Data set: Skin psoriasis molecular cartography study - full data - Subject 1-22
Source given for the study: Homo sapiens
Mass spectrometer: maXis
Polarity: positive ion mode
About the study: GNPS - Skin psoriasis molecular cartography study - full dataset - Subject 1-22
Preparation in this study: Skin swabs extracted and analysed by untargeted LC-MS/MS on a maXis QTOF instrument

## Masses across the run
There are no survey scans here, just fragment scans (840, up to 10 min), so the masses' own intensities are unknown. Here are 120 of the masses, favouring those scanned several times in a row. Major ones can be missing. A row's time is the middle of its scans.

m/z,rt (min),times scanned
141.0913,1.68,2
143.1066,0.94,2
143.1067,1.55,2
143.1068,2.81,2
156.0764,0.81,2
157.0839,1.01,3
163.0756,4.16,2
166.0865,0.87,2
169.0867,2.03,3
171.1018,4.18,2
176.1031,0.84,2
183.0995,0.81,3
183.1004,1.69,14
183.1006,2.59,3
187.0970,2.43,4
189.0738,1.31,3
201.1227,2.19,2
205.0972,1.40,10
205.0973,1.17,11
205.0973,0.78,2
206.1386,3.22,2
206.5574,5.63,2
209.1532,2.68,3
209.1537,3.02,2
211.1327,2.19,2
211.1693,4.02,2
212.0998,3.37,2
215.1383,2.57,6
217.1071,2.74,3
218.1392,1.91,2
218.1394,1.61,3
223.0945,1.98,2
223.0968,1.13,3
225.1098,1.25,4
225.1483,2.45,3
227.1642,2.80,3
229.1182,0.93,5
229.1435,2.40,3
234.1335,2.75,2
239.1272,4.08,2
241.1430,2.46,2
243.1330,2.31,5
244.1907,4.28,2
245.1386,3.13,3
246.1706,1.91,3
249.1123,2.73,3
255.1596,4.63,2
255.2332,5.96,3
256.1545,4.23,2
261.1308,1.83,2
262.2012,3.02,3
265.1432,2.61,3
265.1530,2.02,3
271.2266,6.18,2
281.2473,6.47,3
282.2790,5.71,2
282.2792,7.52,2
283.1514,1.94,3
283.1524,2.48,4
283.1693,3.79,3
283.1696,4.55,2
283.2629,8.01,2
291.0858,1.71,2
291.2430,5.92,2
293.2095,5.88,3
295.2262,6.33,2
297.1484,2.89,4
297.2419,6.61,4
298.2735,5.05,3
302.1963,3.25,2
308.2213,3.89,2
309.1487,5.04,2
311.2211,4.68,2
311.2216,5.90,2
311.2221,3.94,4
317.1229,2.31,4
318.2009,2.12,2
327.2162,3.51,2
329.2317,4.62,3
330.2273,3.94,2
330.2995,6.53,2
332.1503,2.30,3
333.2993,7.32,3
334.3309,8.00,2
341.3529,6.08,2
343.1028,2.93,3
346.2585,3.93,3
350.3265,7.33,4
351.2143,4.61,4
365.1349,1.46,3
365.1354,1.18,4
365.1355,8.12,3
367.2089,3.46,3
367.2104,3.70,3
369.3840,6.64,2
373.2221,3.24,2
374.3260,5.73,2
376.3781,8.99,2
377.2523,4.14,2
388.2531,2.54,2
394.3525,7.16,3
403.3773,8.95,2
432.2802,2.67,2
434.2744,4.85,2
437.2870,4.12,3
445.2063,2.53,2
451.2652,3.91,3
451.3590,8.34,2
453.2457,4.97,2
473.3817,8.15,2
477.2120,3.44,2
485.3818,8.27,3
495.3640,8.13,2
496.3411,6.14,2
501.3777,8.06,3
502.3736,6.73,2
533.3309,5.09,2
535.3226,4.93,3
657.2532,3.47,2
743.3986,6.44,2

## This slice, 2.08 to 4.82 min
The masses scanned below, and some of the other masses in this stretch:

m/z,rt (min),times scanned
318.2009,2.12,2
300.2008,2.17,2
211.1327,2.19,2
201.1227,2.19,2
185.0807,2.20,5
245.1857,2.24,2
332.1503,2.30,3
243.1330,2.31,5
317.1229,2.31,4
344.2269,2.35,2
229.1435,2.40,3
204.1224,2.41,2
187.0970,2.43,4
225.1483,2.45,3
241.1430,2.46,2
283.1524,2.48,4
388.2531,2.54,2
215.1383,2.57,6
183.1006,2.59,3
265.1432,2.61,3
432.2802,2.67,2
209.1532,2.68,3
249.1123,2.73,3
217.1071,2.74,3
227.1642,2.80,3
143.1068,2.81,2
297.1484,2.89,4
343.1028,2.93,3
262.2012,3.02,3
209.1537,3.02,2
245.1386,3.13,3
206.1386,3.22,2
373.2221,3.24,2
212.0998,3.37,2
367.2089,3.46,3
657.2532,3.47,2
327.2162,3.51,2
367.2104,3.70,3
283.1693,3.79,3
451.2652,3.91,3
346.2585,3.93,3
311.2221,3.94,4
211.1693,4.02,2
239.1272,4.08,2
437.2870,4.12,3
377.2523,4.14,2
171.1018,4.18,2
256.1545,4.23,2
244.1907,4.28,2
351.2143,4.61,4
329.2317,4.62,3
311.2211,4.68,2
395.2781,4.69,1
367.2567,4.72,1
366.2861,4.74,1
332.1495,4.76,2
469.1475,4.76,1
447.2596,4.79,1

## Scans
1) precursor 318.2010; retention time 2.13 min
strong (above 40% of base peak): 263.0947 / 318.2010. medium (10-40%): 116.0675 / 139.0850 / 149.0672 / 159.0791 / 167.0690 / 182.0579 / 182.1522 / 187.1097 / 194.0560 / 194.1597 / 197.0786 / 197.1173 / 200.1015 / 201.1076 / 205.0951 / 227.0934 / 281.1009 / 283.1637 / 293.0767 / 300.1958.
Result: Mass differences fit H2O + NH3 to 283.1637. No confident formula. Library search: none.

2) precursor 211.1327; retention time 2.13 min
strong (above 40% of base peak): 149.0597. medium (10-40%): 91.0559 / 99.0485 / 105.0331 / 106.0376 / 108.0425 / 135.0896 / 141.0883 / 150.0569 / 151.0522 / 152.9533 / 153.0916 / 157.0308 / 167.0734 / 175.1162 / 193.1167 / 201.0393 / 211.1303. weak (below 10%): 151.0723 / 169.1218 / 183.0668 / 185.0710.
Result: Ion C12H19O3+, likely [M+H]+ of C12H18O3; structure open.

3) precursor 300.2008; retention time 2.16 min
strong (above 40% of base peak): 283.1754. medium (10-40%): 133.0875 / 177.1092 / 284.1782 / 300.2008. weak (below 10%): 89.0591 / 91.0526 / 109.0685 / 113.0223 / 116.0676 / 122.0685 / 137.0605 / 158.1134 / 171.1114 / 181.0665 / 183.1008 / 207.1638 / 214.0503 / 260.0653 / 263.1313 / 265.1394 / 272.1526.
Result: Mass differences fit NH3 to 283.1754. No confident formula. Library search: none.

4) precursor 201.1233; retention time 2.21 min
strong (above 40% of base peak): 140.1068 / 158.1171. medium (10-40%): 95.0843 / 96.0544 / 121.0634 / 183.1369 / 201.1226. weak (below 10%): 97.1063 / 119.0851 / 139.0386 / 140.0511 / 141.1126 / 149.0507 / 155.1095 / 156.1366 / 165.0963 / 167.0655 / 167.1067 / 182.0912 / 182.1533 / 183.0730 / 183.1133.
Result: Ion C9H17N2O3+, likely [M+H]+ of C9H16N2O3; structure open.
Peaks:
95.0843 C7H11+
140.1068 C8H14NO+
158.1171 C8H16NO2+
183.1133 C9H15N2O2+
201.1226 C9H17N2O3+ (precursor)

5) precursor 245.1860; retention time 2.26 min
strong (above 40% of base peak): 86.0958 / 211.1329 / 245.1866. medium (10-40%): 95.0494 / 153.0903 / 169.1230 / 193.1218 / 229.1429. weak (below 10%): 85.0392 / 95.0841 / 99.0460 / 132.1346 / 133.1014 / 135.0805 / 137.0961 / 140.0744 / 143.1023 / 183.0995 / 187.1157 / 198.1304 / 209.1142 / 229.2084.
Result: Ion C12H25N2O3+, likely [M+H]+ of C12H24N2O3; structure open. Class: Carboxylic acids and derivatives. A better scan would help confirm this.
Peaks:
85.0392 C3H5N2O+
86.0958 C5H12N+
95.0494 C6H7O+
133.1014 C10H13+
135.0805 C9H11O+
137.0961 C9H13O+
153.0903 C9H13O2+
169.1230 C10H17O2+
245.1866 C12H25N2O3+ (precursor)

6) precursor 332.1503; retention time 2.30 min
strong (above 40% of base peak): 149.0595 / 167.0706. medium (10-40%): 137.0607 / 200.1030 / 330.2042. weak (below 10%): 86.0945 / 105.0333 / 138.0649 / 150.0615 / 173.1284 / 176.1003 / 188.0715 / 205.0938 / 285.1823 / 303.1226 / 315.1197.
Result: Ion formula probably C18H22NO5+.
Peaks:
137.0607 C8H9O2+
149.0595 C9H9O2+
167.0706 C9H11O3+
188.0715 C11H10NO2+
303.1226 C17H19O5+

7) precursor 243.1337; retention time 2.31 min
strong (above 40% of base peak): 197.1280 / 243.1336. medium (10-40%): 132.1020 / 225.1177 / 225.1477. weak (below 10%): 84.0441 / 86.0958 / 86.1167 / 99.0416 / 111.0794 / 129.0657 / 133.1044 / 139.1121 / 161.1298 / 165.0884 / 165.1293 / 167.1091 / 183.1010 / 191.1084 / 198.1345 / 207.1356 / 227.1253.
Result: Ion C11H19N2O4+, likely [M+H]+ of C11H18N2O4; structure open. A better scan would help confirm this.
Peaks:
86.0958 C5H12N+
129.0657 C5H9N2O2+
132.1020 C6H14NO2+
139.1121 C9H15O+
183.1010 C10H15O3+
197.1280 C10H17N2O2+
243.1336 C11H19N2O4+ (precursor)
Chance of each structure for C11H18N2O4 [M+H]+:
0.30 Pyroglutamylleucine, CC(C)CC(NC(=O)C1CCC(=O)N1)C(=O)O
0.06 PyroglutamylIsoleucine, CCC(C)C(NC(=O)C1CCC(=O)N1)C(=O)O
0.64 something else

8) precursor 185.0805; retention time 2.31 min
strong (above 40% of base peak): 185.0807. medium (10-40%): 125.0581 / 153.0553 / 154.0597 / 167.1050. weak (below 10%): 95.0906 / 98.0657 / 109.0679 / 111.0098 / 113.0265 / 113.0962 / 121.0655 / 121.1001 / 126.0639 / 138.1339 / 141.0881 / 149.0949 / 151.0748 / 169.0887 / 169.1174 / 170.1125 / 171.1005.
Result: The ion is C9H13O4+. May be an in-source fragment.

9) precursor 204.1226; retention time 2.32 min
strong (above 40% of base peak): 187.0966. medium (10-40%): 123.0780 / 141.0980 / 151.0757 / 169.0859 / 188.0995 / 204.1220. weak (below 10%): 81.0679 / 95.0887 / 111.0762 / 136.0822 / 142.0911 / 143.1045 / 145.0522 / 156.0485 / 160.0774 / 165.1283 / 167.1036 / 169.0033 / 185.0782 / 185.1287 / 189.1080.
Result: Ion C9H18NO4+, likely [M+NH4]+ of C9H14O4; structure open. A better scan would help confirm this.
Peaks:
151.0757 C9H11O2+
169.0859 C9H13O3+
187.0966 C9H15O4+
204.1220 C9H18NO4+ (precursor)

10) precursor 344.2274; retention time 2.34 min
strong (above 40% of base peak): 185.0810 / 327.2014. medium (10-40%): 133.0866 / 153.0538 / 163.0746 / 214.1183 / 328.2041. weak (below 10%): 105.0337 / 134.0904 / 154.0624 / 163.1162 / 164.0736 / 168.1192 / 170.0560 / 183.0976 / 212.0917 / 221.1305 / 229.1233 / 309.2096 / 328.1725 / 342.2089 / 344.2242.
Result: [M+NH4]+ of C14H30O8, probably heptaethylene glycol, OCCOCCOCCOCCOCCOCCOCCO. A better scan would help confirm this.
Peaks:
105.0337 C7H5O+
133.0866 C6H13O3+ (piece *CCOCCOCCO)
153.0538 C8H9O3+
163.0746 C10H11O2+
185.0810 C9H13O4+
327.2014 C14H31O8+
344.2242 C14H34NO8+ (precursor)
Chance of each structure for C14H30O8 [M+NH4]+:
0.90 heptaethylene glycol, OCCOCCOCCOCCOCCOCCOCCO
0.10 something else

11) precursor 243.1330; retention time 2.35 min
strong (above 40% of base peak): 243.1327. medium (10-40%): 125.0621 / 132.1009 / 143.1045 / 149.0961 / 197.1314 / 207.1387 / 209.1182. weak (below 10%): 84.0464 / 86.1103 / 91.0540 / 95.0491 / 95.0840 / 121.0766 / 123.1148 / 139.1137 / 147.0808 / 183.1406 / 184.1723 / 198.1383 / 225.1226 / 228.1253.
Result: The ion is C11H19N2O4+. A better scan would help confirm this.

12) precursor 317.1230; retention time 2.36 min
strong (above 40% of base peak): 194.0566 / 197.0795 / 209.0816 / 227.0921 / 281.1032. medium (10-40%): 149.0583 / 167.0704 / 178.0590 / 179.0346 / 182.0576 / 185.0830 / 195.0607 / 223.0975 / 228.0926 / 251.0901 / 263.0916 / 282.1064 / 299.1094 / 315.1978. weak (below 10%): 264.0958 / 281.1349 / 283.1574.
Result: Ion C14H21O8+, likely [M+H]+ of C14H20O8; structure open.
Peaks:
167.0704 C9H11O3+
182.0576 C9H10O4+•
194.0566 C10H10O4+•
197.0795 C10H13O4+
209.0816 C11H13O4+
223.0975 C12H15O4+
227.0921 C11H15O5+
251.0901 C13H15O5+
263.0916 C14H15O5+
281.1032 C14H17O6+

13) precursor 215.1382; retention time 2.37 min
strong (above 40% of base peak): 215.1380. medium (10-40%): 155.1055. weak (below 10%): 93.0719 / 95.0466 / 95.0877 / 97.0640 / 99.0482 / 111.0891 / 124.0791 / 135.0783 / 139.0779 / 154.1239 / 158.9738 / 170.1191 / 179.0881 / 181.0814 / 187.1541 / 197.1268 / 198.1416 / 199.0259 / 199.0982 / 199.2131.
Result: [M+H]+ of C10H18N2O3; best candidate, uncertain: Dethiobiotin, CC1NC(=O)NC1CCCCCC(=O)O.

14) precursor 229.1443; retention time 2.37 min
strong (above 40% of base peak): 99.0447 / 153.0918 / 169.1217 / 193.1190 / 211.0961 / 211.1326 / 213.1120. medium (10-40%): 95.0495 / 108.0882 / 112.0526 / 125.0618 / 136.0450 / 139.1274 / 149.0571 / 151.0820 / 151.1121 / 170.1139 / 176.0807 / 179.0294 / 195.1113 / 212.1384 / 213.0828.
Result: Ion formula probably C12H21O4+.

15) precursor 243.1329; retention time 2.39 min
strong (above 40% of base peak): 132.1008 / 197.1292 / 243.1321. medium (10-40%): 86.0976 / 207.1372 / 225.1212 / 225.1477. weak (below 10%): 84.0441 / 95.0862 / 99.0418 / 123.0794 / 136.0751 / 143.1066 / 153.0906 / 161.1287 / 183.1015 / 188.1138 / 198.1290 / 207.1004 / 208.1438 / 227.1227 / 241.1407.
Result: Ion C11H19N2O4+, likely [M+H]+ of C11H18N2O4; structure open. Class: Carboxylic acids and derivatives.
Peaks:
84.0441 C4H6NO+
86.0976 C5H12N+
95.0862 C7H11+
123.0794 C8H11O+
132.1008 C6H14NO2+
136.0751 C8H10NO+
143.1066 C8H15O2+
153.0906 C9H13O2+
161.1287 C7H17N2O2+
183.1015 C10H15O3+
197.1292 C10H17N2O2+
243.1321 C11H19N2O4+ (precursor)
Chance of each structure for C11H18N2O4 [M+H]+:
0.38 Pyroglutamylleucine, CC(C)CC(NC(=O)C1CCC(=O)N1)C(=O)O
0.07 PyroglutamylIsoleucine, CCC(C)C(NC(=O)C1CCC(=O)N1)C(=O)O
0.55 something else

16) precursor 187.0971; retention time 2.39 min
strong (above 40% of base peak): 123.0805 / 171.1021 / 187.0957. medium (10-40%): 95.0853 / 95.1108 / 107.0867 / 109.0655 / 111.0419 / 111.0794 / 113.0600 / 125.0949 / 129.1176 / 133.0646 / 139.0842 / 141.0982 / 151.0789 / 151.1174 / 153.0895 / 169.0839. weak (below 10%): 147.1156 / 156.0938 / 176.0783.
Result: Comes out with scan 9, and together they fit one molecule, C9H14O4, as [M+NH4]+ there and [M+H]+ here. So this ion is probably C9H15O4+.
Peaks:
95.0853 C7H11+
107.0867 C8H11+
109.0655 C7H9O+
111.0794 C7H11O+
113.0600 C6H9O2+
123.0805 C8H11O+
125.0949 C8H13O+
133.0646 C9H9O+
187.0957 C9H15O4+ (precursor)

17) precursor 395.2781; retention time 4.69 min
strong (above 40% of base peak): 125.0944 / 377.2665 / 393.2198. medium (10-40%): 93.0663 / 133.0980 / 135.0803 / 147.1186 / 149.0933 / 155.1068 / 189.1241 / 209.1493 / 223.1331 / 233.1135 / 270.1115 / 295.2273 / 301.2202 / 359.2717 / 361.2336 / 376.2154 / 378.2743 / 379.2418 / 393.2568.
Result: Ion formula probably C23H39O5+. A better scan would help confirm this. Much of the strong signal is not assigned to this ion.

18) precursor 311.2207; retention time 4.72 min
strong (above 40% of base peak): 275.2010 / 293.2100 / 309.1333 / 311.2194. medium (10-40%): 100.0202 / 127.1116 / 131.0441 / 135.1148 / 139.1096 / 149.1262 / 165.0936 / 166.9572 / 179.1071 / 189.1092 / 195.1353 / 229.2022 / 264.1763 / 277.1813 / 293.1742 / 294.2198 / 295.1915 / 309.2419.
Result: Ion C18H31O4+, likely [M+H]+ of C18H30O4; structure open.

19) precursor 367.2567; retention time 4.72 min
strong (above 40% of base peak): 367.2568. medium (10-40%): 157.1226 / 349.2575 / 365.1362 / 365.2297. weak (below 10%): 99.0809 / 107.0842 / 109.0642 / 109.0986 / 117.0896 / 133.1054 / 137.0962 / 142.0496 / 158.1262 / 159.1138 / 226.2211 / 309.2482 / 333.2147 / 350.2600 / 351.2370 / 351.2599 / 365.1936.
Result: The ion is C18H36N2NaO4+. This ion alone may not settle the call.

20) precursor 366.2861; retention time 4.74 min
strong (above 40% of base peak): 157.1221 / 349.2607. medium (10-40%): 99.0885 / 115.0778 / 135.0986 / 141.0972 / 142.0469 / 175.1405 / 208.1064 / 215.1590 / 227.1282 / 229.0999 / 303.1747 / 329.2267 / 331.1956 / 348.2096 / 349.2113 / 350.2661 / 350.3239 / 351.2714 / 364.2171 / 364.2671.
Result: The ion is C18H40NO6+. A better scan would help confirm this.

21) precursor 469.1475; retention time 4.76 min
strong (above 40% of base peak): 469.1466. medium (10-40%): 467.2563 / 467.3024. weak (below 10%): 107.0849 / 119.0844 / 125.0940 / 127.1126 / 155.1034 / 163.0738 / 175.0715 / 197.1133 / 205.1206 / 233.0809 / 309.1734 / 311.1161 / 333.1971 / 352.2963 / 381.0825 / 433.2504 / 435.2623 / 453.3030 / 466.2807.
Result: Small ions: 127.1126 C8H15O+. No confident formula. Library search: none.

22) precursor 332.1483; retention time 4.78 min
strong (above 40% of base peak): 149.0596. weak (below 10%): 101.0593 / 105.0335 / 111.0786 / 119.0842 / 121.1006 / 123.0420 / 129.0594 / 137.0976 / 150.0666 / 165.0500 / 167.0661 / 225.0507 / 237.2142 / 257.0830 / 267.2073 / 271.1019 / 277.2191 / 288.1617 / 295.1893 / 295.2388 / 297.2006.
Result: Ion formula probably C18H22NO5+.
Peaks:
101.0593 C5H9O2+
105.0335 C7H5O+
119.0842 C9H11+
121.1006 C9H13+
149.0596 C9H9O2+

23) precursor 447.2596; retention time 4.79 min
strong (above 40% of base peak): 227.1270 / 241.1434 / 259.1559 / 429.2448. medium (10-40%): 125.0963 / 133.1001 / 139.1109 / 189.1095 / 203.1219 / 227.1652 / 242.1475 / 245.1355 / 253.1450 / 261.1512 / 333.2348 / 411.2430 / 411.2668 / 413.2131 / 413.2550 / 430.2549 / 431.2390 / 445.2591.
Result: Ion formula probably C22H39O9+. A better scan would help confirm this.

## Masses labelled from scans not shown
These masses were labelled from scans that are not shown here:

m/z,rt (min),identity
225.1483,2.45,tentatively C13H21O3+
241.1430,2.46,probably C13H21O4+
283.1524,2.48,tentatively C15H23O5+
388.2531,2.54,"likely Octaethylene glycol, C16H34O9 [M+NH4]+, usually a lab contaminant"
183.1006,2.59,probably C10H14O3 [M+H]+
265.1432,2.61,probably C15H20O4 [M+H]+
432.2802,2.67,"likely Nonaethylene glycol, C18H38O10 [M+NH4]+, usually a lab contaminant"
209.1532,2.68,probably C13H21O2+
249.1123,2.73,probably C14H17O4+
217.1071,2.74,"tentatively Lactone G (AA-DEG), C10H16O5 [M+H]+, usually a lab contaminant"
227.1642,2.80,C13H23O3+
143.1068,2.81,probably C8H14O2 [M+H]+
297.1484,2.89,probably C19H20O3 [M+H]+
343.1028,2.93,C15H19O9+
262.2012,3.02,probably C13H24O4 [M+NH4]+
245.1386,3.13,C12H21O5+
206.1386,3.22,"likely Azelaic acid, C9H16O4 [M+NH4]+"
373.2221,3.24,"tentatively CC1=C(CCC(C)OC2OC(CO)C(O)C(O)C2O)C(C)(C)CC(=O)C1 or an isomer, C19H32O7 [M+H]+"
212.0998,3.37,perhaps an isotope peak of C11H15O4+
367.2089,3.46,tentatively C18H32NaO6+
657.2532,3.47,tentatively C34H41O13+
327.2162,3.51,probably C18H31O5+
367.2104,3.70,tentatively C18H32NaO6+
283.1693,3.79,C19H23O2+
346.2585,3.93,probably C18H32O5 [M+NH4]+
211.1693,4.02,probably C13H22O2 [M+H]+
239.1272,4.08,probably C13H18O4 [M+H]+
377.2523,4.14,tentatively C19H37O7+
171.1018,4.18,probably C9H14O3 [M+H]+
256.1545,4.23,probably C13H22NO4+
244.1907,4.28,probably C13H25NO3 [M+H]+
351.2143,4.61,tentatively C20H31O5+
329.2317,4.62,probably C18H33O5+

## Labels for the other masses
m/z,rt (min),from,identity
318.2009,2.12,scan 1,unlabelled
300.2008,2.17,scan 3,unlabelled
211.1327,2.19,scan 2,probably C12H18O3 [M+H]+
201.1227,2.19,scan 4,probably C9H16N2O3 [M+H]+
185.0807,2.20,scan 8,probably C9H13O4+
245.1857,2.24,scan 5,probably C12H24N2O3 [M+H]+
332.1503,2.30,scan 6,tentatively C18H22NO5+
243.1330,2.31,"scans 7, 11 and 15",probably C11H18N2O4 [M+H]+
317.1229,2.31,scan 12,probably C14H20O8 [M+H]+
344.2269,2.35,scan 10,"likely heptaethylene glycol, C14H30O8 [M+NH4]+, usually a lab contaminant"
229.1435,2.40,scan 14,tentatively C12H21O4+
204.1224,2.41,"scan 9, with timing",probably [M+NH4]+ of the molecule that gives 187.0970 (C9H14O4)
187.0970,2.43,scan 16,probably C9H14O4 [M+H]+
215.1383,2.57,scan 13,"tentatively Dethiobiotin, C10H18N2O3 [M+H]+"
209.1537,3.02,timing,probably [M+H-2H2O]+ of the molecule that gives 262.2012 (C13H24O4)
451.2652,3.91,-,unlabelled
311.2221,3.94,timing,probably [M+H-H2O]+ of the molecule that gives 346.2585 (C18H32O5)
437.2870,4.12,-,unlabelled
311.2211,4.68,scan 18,probably C18H30O4 [M+H]+
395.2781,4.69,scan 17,tentatively C23H39O5+ (the spectrum may be mixed)
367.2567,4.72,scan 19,probably C18H36N2NaO4+
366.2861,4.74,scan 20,probably C18H40NO6+
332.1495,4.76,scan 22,tentatively C18H22NO5+
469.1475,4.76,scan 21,unlabelled
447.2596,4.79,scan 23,tentatively C22H39O9+

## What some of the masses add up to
- At 2.43 min, 2 masses probably come from one molecule, C9H14O4: 187.0970 [M+H]+ and 204.1224 [M+NH4]+.
- At 3.02 min, 2 masses probably come from one molecule, C13H24O4: 262.2012 [M+NH4]+ and 209.1537 [M+H-2H2O]+.
- At 3.93 min, 2 masses probably come from one molecule, C18H32O5: 346.2585 [M+NH4]+ and 311.2221 [M+H-H2O]+.